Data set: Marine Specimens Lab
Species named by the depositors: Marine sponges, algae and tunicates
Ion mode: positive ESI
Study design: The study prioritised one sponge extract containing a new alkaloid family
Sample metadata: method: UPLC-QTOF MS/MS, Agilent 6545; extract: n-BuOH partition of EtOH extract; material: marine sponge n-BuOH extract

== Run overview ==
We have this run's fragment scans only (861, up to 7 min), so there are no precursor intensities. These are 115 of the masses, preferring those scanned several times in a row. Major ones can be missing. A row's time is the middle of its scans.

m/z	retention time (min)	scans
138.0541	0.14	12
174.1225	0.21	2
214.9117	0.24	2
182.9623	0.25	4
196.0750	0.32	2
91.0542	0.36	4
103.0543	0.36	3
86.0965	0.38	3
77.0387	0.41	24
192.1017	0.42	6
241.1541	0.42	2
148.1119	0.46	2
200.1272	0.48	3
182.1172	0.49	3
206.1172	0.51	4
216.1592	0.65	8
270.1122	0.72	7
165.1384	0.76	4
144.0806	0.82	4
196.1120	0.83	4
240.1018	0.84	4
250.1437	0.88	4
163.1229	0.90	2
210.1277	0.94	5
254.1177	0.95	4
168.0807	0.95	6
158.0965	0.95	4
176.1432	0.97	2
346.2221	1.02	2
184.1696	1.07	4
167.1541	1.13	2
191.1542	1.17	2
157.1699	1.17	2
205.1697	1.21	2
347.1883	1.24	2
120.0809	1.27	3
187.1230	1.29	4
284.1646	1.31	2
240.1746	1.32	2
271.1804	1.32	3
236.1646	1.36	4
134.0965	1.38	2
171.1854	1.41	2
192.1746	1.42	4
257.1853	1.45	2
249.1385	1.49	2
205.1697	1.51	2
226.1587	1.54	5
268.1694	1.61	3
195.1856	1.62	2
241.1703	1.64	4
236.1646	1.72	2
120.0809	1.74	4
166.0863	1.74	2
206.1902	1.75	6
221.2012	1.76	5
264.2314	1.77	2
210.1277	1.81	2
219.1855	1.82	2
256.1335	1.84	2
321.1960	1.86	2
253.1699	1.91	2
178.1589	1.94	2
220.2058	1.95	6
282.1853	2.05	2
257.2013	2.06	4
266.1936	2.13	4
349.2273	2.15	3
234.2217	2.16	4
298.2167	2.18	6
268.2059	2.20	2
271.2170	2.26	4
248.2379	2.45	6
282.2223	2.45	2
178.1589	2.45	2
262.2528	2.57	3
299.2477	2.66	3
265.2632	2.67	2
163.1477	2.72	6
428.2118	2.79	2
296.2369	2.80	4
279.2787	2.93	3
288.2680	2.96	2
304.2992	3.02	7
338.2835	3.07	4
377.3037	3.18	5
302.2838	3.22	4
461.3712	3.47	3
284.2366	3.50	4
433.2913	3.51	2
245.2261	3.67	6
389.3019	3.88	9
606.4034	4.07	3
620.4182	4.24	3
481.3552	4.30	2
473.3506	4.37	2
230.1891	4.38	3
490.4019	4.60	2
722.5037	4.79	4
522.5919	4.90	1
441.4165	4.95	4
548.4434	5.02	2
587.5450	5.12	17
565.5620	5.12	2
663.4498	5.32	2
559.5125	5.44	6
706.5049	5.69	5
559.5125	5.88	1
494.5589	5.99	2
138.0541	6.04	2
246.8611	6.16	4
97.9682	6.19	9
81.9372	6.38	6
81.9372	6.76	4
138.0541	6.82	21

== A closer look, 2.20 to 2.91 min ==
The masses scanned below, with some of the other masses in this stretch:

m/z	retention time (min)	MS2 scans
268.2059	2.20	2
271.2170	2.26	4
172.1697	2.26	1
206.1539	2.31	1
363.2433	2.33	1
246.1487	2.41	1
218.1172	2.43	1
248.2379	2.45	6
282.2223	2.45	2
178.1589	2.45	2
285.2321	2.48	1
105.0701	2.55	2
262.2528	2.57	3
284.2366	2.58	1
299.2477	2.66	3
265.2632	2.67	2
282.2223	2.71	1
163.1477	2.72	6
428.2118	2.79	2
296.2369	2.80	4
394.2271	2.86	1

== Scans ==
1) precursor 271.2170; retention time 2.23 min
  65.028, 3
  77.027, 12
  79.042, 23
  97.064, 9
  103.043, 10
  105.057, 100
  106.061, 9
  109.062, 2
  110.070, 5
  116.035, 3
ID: Ranked ion formulas (unconfirmed): C18H27N2+, score 0.30.

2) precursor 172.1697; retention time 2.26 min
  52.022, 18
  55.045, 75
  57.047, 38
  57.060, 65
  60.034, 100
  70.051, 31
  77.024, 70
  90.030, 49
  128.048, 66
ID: Ion formula probably C10H22NO+. Much of the strong signal is not assigned to this ion.

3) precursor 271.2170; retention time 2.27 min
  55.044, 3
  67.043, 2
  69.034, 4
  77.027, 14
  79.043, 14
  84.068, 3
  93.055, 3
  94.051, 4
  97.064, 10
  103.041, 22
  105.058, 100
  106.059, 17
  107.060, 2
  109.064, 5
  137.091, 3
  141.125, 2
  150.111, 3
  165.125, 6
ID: Ranked ion formulas (unconfirmed): C18H27N2+, score 0.18.

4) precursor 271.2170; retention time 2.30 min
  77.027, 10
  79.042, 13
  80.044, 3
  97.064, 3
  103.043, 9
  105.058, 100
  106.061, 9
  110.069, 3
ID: Ranked ion formulas (unconfirmed): C18H27N2+, score 0.35.

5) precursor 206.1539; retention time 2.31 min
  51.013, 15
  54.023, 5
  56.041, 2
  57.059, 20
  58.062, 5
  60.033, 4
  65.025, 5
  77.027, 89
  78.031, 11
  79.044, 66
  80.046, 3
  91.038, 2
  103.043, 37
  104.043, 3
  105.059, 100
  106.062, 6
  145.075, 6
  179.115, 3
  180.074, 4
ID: Ion formula C13H20NO+; adduct and structure open. A better scan would help confirm this. Much of the strong signal is not assigned to this ion.

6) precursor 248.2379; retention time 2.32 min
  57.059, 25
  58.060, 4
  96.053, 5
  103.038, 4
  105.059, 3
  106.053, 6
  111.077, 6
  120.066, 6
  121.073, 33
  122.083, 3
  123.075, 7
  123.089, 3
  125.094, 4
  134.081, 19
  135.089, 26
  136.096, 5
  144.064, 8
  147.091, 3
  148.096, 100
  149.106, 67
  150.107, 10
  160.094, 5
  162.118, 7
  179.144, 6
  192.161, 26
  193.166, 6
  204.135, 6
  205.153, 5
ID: Ion formula probably C17H30N+. A better scan would help confirm this. Much of the strong signal is not assigned to this ion.

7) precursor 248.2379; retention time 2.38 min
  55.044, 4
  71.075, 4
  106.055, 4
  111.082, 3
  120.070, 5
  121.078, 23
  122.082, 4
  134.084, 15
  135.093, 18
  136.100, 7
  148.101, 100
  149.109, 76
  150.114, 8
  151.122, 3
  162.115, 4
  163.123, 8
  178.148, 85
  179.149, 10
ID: Ion formula C17H30N+; adduct and structure open. A better scan would help confirm this. Much of the strong signal is not assigned to this ion.

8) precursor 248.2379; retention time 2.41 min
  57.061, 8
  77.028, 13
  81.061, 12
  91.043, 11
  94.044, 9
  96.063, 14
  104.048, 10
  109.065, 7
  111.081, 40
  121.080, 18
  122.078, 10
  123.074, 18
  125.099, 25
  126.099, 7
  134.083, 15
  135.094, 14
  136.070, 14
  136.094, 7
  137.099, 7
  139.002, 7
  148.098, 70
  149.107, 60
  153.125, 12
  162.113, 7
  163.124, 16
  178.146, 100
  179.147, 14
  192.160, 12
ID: Ion formula probably C17H30N+. A better scan would help confirm this. Much of the strong signal is not assigned to this ion.

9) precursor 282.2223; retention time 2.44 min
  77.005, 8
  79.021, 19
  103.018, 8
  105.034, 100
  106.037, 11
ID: Ion formula probably C20H28N+. A better scan would help confirm this. Much of the strong signal is not assigned to this ion.

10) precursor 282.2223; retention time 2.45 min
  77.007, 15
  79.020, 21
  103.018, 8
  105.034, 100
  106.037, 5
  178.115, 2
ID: Ion formula C20H28N+; adduct and structure open. A better scan would help confirm this. Much of the strong signal is not assigned to this ion.

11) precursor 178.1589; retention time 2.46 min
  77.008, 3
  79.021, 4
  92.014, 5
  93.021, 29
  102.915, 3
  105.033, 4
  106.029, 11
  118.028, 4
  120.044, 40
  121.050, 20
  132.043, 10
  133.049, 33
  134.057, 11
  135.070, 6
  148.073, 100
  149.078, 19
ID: Ion formula probably C12H20N+. May be an in-source fragment. Much of the strong signal is not assigned to this ion.

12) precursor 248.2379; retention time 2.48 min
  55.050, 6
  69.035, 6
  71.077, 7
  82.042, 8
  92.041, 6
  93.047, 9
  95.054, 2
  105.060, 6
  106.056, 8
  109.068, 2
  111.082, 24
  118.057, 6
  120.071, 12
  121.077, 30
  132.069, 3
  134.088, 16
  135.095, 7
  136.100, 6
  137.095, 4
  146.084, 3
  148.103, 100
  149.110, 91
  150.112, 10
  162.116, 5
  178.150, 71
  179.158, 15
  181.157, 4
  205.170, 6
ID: Ion formula C17H30N+; adduct and structure open. A better scan would help confirm this. Much of the strong signal is not assigned to this ion.

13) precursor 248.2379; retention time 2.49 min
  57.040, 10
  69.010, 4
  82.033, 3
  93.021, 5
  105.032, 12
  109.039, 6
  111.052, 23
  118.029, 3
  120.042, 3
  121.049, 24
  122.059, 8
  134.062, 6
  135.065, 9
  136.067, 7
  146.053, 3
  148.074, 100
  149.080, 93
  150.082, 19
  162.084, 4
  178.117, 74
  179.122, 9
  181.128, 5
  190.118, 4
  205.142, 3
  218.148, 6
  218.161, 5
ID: Ion formula C17H30N+; adduct and structure open. A better scan would help confirm this. Much of the strong signal is not assigned to this ion.

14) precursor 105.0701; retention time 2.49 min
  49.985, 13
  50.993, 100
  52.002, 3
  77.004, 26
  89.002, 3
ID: Ion formula probably C8H9+. A better scan would help confirm this. Much of the strong signal is not assigned to this ion.

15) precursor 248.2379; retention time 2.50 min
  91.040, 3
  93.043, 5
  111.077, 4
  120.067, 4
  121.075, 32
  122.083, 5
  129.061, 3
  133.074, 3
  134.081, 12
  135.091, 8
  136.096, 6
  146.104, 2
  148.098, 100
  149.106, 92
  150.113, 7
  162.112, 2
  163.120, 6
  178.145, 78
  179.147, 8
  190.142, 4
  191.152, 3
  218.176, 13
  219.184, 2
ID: Ion formula C17H30N+; adduct and structure open. A better scan would help confirm this. Much of the strong signal is not assigned to this ion.

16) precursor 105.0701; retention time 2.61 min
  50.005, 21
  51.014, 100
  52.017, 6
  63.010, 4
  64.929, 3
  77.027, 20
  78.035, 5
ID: Ion formula probably C8H9+. Much of the strong signal is not assigned to this ion.

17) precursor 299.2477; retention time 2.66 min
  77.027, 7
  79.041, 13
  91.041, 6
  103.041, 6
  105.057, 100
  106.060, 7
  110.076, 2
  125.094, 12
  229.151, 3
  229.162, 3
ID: Ranked ion formulas (unconfirmed): C20H31N2+, score 0.41; C17H35N2S+, score 0.14.

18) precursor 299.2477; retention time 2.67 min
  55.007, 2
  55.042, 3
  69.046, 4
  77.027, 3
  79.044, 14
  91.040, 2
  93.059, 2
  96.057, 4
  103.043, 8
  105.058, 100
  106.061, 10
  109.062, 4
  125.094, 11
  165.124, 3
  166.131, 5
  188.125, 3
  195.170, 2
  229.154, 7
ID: Ranked ion formulas (unconfirmed): C20H31N2+, score 0.31.

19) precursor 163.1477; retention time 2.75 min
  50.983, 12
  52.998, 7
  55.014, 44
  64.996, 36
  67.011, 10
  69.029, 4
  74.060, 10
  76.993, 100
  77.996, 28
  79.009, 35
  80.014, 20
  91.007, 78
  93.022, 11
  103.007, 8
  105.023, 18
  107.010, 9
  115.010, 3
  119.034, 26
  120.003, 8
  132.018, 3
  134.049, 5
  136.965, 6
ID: No annotation.

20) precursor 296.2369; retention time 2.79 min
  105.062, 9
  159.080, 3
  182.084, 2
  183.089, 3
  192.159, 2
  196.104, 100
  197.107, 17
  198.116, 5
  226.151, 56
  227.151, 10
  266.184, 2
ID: Ion formula probably C21H30N+. A better scan would help confirm this. Much of the strong signal is not assigned to this ion.

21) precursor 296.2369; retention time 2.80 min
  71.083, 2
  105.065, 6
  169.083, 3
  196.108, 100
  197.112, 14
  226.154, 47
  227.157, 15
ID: Ion formula probably C21H30N+. A better scan would help confirm this. Much of the strong signal is not assigned to this ion.

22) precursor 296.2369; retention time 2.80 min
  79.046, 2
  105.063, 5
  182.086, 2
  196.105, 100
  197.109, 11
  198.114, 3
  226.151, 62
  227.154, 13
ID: Ion formula probably C21H30N+. A better scan would help confirm this. Much of the strong signal is not assigned to this ion.

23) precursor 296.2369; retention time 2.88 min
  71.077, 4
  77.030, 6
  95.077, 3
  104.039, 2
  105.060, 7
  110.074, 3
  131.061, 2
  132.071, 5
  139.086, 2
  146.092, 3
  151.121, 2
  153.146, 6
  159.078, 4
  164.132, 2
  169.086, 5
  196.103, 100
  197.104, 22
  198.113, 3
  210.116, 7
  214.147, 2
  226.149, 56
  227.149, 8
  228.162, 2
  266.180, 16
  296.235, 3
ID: Ion formula probably C21H30N+. A better scan would help confirm this. Much of the strong signal is not assigned to this ion.

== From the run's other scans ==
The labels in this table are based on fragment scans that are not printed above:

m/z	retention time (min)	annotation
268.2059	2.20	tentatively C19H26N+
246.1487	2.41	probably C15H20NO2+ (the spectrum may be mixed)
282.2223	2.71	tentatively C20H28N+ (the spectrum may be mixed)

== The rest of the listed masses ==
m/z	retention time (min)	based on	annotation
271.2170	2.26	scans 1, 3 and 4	unassigned
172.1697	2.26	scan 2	tentatively C10H22NO+ (the spectrum may be mixed)
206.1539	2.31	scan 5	probably C13H20NO+ (the spectrum may be mixed)
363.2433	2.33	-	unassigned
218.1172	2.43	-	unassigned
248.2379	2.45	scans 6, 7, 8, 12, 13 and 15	tentatively C17H30N+ (the spectrum may be mixed)
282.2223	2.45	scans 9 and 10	tentatively C20H28N+ (the spectrum may be mixed)
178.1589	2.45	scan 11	tentatively C12H20N+ (the spectrum may be mixed)
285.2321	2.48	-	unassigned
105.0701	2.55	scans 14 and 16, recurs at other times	tentatively C8H9+ (the spectrum may be mixed) (perhaps background, or a peak's tail)
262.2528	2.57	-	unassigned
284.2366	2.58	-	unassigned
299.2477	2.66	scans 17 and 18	unassigned
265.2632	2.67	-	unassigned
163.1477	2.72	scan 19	unassigned
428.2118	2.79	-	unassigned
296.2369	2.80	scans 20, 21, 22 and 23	tentatively C21H30N+ (the spectrum may be mixed)
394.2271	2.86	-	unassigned